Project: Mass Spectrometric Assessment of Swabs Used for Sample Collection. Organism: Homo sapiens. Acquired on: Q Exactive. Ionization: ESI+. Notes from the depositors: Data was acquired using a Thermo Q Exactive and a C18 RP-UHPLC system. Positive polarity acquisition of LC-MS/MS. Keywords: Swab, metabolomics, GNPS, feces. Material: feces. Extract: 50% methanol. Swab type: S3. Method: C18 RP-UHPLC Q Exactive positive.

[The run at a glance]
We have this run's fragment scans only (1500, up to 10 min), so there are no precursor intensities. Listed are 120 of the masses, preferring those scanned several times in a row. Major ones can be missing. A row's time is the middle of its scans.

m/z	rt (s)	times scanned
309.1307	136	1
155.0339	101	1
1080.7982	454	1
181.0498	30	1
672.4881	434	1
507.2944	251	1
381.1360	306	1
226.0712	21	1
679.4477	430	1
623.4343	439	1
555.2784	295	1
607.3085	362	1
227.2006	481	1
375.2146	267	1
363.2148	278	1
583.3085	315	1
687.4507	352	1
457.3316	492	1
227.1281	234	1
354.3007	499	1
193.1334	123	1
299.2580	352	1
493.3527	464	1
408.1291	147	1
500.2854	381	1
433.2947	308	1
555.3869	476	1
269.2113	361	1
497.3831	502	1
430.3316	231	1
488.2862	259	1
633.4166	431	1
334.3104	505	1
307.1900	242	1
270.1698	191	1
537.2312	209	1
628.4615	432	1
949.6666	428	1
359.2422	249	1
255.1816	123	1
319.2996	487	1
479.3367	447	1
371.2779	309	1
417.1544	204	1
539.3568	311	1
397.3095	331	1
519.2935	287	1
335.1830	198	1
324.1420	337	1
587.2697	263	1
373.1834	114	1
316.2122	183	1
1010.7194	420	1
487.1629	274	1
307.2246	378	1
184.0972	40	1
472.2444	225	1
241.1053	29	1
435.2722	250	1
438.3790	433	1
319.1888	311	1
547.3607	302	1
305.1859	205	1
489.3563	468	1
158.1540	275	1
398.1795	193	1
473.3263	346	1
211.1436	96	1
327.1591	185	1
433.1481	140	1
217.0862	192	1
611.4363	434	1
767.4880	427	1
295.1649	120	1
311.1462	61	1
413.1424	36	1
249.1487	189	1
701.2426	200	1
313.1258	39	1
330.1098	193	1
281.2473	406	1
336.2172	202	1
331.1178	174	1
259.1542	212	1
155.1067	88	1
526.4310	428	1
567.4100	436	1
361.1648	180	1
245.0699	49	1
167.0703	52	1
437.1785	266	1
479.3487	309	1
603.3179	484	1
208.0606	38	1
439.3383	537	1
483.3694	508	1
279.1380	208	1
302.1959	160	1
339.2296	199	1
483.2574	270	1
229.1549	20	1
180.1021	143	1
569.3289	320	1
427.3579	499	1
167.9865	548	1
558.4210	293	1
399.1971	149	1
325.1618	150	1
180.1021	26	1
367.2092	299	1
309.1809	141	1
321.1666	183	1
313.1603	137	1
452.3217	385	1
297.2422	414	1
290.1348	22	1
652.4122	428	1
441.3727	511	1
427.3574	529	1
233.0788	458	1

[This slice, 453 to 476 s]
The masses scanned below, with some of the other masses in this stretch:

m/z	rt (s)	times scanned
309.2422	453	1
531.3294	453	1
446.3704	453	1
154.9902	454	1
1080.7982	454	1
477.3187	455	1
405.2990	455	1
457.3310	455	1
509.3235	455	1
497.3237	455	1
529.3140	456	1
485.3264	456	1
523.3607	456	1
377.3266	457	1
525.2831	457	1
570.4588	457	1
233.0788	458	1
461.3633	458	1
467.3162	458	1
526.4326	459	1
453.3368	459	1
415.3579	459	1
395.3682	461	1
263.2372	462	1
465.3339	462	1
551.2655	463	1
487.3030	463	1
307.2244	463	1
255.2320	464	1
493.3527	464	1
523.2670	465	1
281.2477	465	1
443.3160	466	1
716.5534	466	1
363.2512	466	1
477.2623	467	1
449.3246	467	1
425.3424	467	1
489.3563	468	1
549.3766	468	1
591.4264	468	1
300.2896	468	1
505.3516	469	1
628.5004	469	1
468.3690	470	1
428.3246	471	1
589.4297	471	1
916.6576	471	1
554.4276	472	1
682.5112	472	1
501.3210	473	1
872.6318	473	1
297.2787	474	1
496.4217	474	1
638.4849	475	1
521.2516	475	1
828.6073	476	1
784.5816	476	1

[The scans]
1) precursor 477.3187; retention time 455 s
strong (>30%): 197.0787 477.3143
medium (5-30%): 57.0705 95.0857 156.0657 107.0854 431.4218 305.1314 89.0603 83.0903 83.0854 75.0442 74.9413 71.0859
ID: Formula candidates: C26H46NaO6+ 0.18. Fragments with one fitting formula: 156.0657 C7H10NO3+, 107.0854 C8H11+, 95.0857 C7H11+, 89.0603 C4H9O2+, 83.0854 C6H11+, 75.0442 C3H7O2+, 71.0859 C5H11+, 57.0705 C4H9+.

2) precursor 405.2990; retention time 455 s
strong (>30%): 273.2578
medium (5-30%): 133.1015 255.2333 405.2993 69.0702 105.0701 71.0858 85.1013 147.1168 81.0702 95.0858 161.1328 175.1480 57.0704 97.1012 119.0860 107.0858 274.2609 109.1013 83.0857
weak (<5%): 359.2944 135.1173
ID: Level 4: C25H41O4+.
Peak assignments: 405.2993: precursor | 359.2944: C24H39O2+ (CH2O2 lost) | 273.2578: C20H33+ (C5H8O4 lost) | 255.2333: C16H31O2+ (C9H10O2 lost) | 175.1480: C13H19+ | 161.1328: C12H17+ | 147.1168: C11H15+ | 135.1173: C10H15+ | 133.1015: C10H13+ | 119.0860: C9H11+ | 109.1013: C8H13+ | 107.0858: C8H11+ | 105.0701: C8H9+ | 97.1012: C7H13+ | 95.0858: C7H11+ | 85.1013: C6H13+ | 83.0857: C6H11+ | 81.0702: C6H9+ | 71.0858: C5H11+ | 69.0702: C5H9+ | 57.0704: C4H9+

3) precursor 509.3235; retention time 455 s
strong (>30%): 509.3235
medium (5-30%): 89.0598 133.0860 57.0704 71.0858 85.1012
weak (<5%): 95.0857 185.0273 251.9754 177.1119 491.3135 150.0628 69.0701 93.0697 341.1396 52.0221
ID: Formula candidates: C27H45N2O7+ 0.22. Fragments with one fitting formula: 133.0860 C6H13O3+, 95.0857 C7H11+, 93.0697 C7H9+, 89.0598 C4H9O2+, 85.1012 C6H13+, 71.0858 C5H11+, 69.0701 C5H9+, 57.0704 C4H9+. Possible markers: 133.0860 (polyethylene glycol unit), 89.0598 (polyethylene glycol unit).

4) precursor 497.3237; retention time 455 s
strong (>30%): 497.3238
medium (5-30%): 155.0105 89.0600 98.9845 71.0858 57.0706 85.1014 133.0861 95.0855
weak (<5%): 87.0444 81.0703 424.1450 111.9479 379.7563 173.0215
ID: Best ion formula, uncertain: C29H46NaO5+. Another ion of the same compound would help confirm this.
Peak assignments: 497.3238: precursor | 173.0215: C8H6NaO3+ | 95.0855: C7H11+ | 87.0444: C4H7O2+ | 85.1014: C6H13+ | 81.0703: C6H9+ | 71.0858: C5H11+ | 57.0706: C4H9+

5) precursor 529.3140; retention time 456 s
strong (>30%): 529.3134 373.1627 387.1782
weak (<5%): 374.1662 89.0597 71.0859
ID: Formula candidates: C24H50O10P+ 0.73; C29H46NaO7+ 0.13; C26H50KO8+ 0.12. If right, neutral C24H49O10P, [M+H]+. If C24H50O10P+: fragments: 387.1782 C15H32O9P+, 373.1627 C14H30O9P+, 89.0597 C4H9O2+, 71.0859 C5H11+.

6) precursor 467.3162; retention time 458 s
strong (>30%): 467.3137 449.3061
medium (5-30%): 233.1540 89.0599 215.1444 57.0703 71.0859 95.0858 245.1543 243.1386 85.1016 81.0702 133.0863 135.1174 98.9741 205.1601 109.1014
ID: The ion is C30H43O4+.
Peak assignments: 467.3137: precursor | 449.3061: C30H41O3+ (H2O lost) | 245.1543: C16H21O2+ | 243.1386: C16H19O2+ | 233.1540: C15H21O2+ | 215.1444: C15H19O+ | 135.1174: C10H15+ | 109.1014: C8H13+ | 95.0858: C7H11+ | 85.1016: C6H13+ | 81.0702: C6H9+ | 71.0859: C5H11+ | 57.0703: C4H9+

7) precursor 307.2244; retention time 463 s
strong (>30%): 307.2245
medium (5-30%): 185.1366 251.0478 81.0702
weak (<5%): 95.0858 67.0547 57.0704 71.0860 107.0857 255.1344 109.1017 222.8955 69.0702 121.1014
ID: Fragments with one fitting formula: 109.1017 C8H13+, 107.0857 C8H11+, 95.0858 C7H11+, 81.0702 C6H9+, 71.0860 C5H11+, 69.0702 C5H9+, 67.0547 C5H7+, 57.0704 C4H9+.

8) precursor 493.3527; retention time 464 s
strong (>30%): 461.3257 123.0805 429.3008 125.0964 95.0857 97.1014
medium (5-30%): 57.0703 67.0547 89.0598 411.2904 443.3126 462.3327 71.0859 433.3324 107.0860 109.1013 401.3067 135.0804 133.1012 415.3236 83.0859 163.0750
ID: Best ion formula, uncertain: C29H49O6+.
Peak assignments: 461.3257: C28H45O5+ (CH4O lost) | 433.3324: C27H45O4+ (C2H4O2 lost) | 429.3008: C27H41O4+ | 411.2904: C27H39O3+ | 401.3067: C26H41O3+ (C3H8O3 lost) | 163.0750: C10H11O2+ | 135.0804: C9H11O+ | 133.1012: C10H13+ | 125.0964: C8H13O+ | 123.0805: C8H11O+ | 109.1013: C8H13+ | 107.0860: C8H11+ | 97.1014: C7H13+ | 95.0857: C7H11+ | 83.0859: C6H11+ | 71.0859: C5H11+ | 67.0547: C5H7+ | 57.0703: C4H9+

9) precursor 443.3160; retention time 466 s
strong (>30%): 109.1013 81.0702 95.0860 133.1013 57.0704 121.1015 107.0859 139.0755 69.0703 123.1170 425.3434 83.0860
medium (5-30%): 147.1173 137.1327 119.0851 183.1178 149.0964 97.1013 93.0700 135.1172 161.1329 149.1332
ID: Best ion formula, uncertain: C28H43O4+. Another ion of the same compound would help confirm this.
Peak assignments: 183.1178: C14H15+ | 161.1329: C12H17+ | 149.1332: C11H17+ | 149.0964: C10H13O+ | 147.1173: C11H15+ | 139.0755: C8H11O2+ | 137.1327: C10H17+ | 135.1172: C10H15+ | 133.1013: C10H13+ | 123.1170: C9H15+ | 121.1015: C9H13+ | 119.0851: C9H11+ | 109.1013: C8H13+ | 107.0859: C8H11+ | 97.1013: C7H13+ | 95.0860: C7H11+ | 93.0700: C7H9+ | 83.0860: C6H11+ | 81.0702: C6H9+ | 69.0703: C5H9+ | 57.0704: C4H9+

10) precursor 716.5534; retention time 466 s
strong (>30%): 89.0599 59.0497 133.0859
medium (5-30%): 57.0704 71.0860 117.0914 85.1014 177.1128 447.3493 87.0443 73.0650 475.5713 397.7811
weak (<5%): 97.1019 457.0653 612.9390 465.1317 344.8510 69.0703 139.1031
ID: Tentatively CCCCCCCCCCCCCCOCCOCCOCCOCCOCCOCCOCCOCCOCCOCCOCCO or a related isomer (C36H74O12, [M+NH4]+). Likely class: Organooxygen compounds.
Peak assignments: 177.1128: C8H17O4+ | 133.0859: C6H13O3+ | 117.0914: C6H13O2+ | 97.1019: C7H13+ | 89.0599: C4H9O2+ | 87.0443: C4H7O2+ | 85.1014: C6H13+ | 73.0650: C4H9O+ | 71.0860: C5H11+ | 69.0703: C5H9+ | 59.0497: C3H7O+ | 57.0704: C4H9+

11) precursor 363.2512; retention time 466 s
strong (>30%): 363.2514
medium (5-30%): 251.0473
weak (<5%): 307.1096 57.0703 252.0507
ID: Best ion formula, uncertain: C20H36NaO4+. Another ion of the same compound would help confirm this.

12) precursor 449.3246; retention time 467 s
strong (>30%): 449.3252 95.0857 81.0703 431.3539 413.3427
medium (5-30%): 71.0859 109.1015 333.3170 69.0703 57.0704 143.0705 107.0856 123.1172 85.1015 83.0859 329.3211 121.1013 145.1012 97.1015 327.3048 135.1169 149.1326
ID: Fragments with one fitting formula: 149.1326 C11H17+, 145.1012 C11H13+, 143.0705 C7H11O3+, 135.1169 C10H15+, 123.1172 C9H15+, 121.1013 C9H13+, 109.1015 C8H13+, 107.0856 C8H11+, 97.1015 C7H13+, 95.0857 C7H11+, 85.1015 C6H13+, 83.0859 C6H11+, 81.0703 C6H9+, 71.0859 C5H11+, 69.0703 C5H9+, 57.0704 C4H9+.

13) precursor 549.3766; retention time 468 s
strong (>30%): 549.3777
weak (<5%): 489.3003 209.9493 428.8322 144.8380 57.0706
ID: The ion is C30H54NaO7+. Another ion of the same compound would help confirm this.

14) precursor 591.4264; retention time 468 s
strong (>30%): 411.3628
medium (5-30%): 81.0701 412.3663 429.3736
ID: Tentatively CCC(CCC(C)C1CCC2C3C(=O)C=C4CC(OC5OC(CO)C(O)C(O)C5O)CCC4(C)C3CCC12C)C(C)C or a related isomer (C35H58O7, [M+H]+). Likely class: Steroids and steroid derivatives.
Peak assignments: 429.3736: C29H49O2+ (C6H10O5 lost) | 411.3628: C29H47O+ (C6H12O6 lost) | 81.0701: C6H9+

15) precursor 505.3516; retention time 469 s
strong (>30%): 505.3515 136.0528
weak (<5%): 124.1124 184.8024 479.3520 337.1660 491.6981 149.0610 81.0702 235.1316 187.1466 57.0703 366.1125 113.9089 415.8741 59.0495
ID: Fragments with one fitting formula: 124.1124 C8H14N+, 81.0702 C6H9+, 59.0495 C3H7O+, 57.0703 C4H9+.

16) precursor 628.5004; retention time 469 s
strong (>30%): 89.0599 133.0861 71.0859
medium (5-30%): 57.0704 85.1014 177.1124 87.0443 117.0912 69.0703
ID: Ion C32H70NO10+, likely [M+NH4]+ of C32H66O10; structure open. Likely class: Organooxygen compounds.
Peak assignments: 177.1124: C8H17O4+ | 133.0861: C6H13O3+ | 117.0912: C6H13O2+ | 89.0599: C4H9O2+ | 87.0443: C4H7O2+ | 85.1014: C6H13+ | 71.0859: C5H11+ | 69.0703: C5H9+ | 57.0704: C4H9+

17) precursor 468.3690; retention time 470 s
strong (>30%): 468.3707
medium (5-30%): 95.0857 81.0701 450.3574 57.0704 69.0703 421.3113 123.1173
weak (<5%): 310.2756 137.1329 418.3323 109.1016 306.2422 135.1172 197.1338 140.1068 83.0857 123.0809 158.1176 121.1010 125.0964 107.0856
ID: Best ion formula, uncertain: C27H50NO5+.
Peak assignments: 468.3707: precursor | 450.3574: C27H48NO4+ (H2O lost) | 418.3323: C26H44NO3+ | 310.2756: C19H36NO2+ (C8H14O3 lost) | 306.2422: C19H32NO2+ (C8H18O3 lost) | 197.1338: C15H17+ | 158.1176: C8H16NO2+ | 140.1068: C8H14NO+ | 137.1329: C10H17+ | 135.1172: C10H15+ | 125.0964: C8H13O+ | 123.1173: C9H15+ | 123.0809: C8H11O+ | 121.1010: C9H13+ | 109.1016: C8H13+ | 107.0856: C8H11+ | 95.0857: C7H11+ | 83.0857: C6H11+ | 81.0701: C6H9+ | 69.0703: C5H9+ | 57.0704: C4H9+

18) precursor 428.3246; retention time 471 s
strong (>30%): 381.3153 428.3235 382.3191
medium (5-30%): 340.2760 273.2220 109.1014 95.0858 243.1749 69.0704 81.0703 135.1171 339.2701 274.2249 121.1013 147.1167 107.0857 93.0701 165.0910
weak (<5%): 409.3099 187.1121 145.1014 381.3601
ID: Fragments with one fitting formula: 147.1167 C11H15+, 135.1171 C10H15+, 121.1013 C9H13+, 109.1014 C8H13+, 107.0857 C8H11+, 95.0858 C7H11+, 93.0701 C7H9+, 81.0703 C6H9+, 69.0704 C5H9+.

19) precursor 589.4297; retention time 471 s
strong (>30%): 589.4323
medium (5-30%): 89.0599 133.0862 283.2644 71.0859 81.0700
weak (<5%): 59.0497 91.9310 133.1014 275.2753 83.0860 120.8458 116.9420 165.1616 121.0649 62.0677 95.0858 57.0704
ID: Formula candidates: C32H61O9+ 0.40. Fragments with one fitting formula: 133.1014 C10H13+, 133.0862 C6H13O3+, 121.0649 C8H9O+, 95.0858 C7H11+, 89.0599 C4H9O2+, 83.0860 C6H11+, 81.0700 C6H9+, 71.0859 C5H11+, 59.0497 C3H7O+, 57.0704 C4H9+. Possible markers: 133.0862 (polyethylene glycol unit), 89.0599 (polyethylene glycol unit).

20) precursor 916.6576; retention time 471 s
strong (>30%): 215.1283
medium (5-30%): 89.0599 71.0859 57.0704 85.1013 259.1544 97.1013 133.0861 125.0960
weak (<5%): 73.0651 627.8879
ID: Fragments with one fitting formula: 133.0861 C6H13O3+, 125.0960 C8H13O+, 97.1013 C7H13+, 89.0599 C4H9O2+, 85.1013 C6H13+, 71.0859 C5H11+, 57.0704 C4H9+. Possible markers: 89.0599 (polyethylene glycol unit).

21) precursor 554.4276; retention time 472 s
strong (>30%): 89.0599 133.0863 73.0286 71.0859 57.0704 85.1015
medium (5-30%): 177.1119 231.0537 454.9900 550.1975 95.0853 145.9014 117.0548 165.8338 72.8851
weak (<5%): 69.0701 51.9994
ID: Ion C28H60NO9+, likely [M+NH4]+ of C28H56O9; structure open.
Peak assignments: 177.1119: C8H17O4+ | 133.0863: C6H13O3+ | 117.0548: C5H9O3+ | 95.0853: C7H11+ | 89.0599: C4H9O2+ | 85.1015: C6H13+ | 73.0286: C3H5O2+ | 71.0859: C5H11+ | 69.0701: C5H9+ | 57.0704: C4H9+
Possible structures for C28H56O9 [M+NH4]+ (probability): 0.25 CCCCCCCCCCCCCC(=O)OCCOCCOCCOCCOCCOCCOCCO | 0.75 something else

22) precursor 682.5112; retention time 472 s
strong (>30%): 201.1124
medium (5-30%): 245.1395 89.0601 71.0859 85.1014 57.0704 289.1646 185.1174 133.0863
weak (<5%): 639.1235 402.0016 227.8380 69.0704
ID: Best ion formula, uncertain: C35H72NO11+.
Peak assignments: 289.1646: C14H25O6+ | 245.1395: C12H21O5+ | 201.1124: C10H17O4+ | 185.1174: C10H17O3+ | 133.0863: C6H13O3+ | 89.0601: C4H9O2+ | 85.1014: C6H13+ | 71.0859: C5H11+ | 69.0704: C5H9+ | 57.0704: C4H9+

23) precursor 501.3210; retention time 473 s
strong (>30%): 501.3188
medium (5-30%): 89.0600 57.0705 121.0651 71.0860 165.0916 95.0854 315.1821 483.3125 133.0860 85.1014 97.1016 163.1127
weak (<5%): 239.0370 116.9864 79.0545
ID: Precursor loses H2O to 483.3125. Fragments with one fitting formula: 165.0916 C10H13O2+, 133.0860 C6H13O3+, 121.0651 C8H9O+, 97.1016 C7H13+, 95.0854 C7H11+, 89.0600 C4H9O2+, 85.1014 C6H13+, 79.0545 C6H7+, 71.0860 C5H11+, 57.0705 C4H9+. Possible markers: 133.0860 (polyethylene glycol unit), 89.0600 (polyethylene glycol unit).

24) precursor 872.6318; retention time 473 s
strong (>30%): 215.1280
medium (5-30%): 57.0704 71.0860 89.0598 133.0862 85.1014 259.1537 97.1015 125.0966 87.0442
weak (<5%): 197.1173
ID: Fragments with one fitting formula: 133.0862 C6H13O3+, 125.0966 C8H13O+, 97.1015 C7H13+, 89.0598 C4H9O2+, 87.0442 C4H7O2+, 85.1014 C6H13+, 71.0860 C5H11+, 57.0704 C4H9+. Possible markers: 133.0862 (polyethylene glycol unit), 89.0598 (polyethylene glycol unit).

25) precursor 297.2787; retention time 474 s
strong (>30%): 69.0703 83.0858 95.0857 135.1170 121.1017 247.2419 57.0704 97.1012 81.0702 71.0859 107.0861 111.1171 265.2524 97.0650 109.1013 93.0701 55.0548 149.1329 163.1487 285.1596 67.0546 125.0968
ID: A weak lead: FA 18:1 methyl ester, C19H36O2, [M+H]+.
Peak assignments: 265.2524: C18H33O+ (CH4O lost) | 247.2419: C18H31+ | 163.1487: C12H19+ | 149.1329: C11H17+ | 135.1170: C10H15+ | 125.0968: C8H13O+ (C11H24O lost) | 121.1017: C9H13+ | 111.1171: C8H15+ (C11H22O2 lost) | 109.1013: C8H13+ (C11H24O2 lost) | 107.0861: C8H11+ | 97.1012: C7H13+ | 97.0650: C6H9O+ | 95.0857: C7H11+ | 93.0701: C7H9+ | 83.0858: C6H11+ | 81.0702: C6H9+ | 71.0859: C5H11+ | 69.0703: C5H9+ | 67.0546: C5H7+ | 57.0704: C4H9+ | 55.0548: C4H7+

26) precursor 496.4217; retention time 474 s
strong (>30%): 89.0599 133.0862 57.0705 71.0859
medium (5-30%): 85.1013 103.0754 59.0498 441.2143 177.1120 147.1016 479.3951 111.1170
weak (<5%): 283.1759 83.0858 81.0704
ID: Tentatively 3,6,9,12,15,18-Hexaoxadotriacontan-1-ol, CCCCCCCCCCCCCCOCCOCCOCCOCCOCCOCCO or a related isomer (C26H54O7, [M+NH4]+). Likely class: Organooxygen compounds.
Peak assignments: 479.3951: C26H55O7+ (NH3 lost) | 283.1759: C12H27O7+ | 147.1016: C7H15O3+ | 111.1170: C8H15+ | 103.0754: C5H11O2+ | 85.1013: C6H13+ | 83.0858: C6H11+ | 81.0704: C6H9+ | 71.0859: C5H11+ | 59.0498: C3H7O+ | 57.0705: C4H9+
Possible structures for C26H54O7 [M+NH4]+ (probability): 0.39 3,6,9,12,15,18-Hexaoxadotriacontan-1-ol, CCCCCCCCCCCCCCOCCOCCOCCOCCOCCOCCO | 0.61 something else

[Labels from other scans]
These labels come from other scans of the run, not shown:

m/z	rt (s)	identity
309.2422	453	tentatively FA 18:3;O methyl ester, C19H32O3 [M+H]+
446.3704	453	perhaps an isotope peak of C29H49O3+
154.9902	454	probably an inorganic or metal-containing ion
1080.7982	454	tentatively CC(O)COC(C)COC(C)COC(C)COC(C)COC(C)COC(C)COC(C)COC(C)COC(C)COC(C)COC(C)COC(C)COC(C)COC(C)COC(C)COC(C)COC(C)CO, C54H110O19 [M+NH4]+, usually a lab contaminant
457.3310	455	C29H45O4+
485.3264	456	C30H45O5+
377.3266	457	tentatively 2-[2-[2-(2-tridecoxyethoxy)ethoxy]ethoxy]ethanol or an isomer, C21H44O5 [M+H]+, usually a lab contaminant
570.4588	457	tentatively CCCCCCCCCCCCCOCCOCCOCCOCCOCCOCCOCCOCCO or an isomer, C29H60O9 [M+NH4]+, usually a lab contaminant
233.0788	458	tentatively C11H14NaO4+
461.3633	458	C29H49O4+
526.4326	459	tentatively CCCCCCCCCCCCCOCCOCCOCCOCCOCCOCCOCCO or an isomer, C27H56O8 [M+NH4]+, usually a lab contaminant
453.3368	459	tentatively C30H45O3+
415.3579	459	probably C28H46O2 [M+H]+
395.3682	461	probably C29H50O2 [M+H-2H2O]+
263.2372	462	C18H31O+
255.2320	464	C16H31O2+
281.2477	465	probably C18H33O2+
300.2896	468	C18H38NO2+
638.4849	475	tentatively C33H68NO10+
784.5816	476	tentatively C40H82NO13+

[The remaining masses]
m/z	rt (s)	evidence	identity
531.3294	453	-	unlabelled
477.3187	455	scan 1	unlabelled
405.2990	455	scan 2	C25H41O4+
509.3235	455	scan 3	unlabelled
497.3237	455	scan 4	tentatively C29H46NaO5+
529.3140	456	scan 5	unlabelled
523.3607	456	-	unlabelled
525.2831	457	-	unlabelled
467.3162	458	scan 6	C30H43O4+
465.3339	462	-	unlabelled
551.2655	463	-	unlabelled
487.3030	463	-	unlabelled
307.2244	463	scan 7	unlabelled
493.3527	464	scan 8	tentatively C29H49O6+
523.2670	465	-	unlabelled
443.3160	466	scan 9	tentatively C28H43O4+
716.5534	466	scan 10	tentatively CCCCCCCCCCCCCCOCCOCCOCCOCCOCCOCCOCCOCCOCCOCCOCCO or an isomer, C36H74O12 [M+NH4]+, usually a lab contaminant
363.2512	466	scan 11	tentatively C20H36NaO4+
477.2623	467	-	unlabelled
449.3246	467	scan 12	unlabelled
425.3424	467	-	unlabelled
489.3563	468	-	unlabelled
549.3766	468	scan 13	probably C30H54NaO7+
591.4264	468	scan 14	tentatively CCC(CCC(C)C1CCC2C3C(=O)C=C4CC(OC5OC(CO)C(O)C(O)C5O)CCC4(C)C3CCC12C)C(C)C or an isomer, C35H58O7 [M+H]+
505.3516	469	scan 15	unlabelled
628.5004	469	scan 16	probably C32H66O10 [M+NH4]+
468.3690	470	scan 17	tentatively C27H50NO5+
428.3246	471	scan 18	unlabelled
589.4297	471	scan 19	unlabelled
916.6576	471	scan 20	unlabelled
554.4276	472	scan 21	probably C28H56O9 [M+NH4]+
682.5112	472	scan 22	tentatively C35H72NO11+
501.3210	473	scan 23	unlabelled
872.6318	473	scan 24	unlabelled
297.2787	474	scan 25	tentatively FA 18:1 methyl ester, C19H36O2 [M+H]+
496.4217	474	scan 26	tentatively 3,6,9,12,15,18-Hexaoxadotriacontan-1-ol or an isomer, C26H54O7 [M+NH4]+, usually a lab contaminant
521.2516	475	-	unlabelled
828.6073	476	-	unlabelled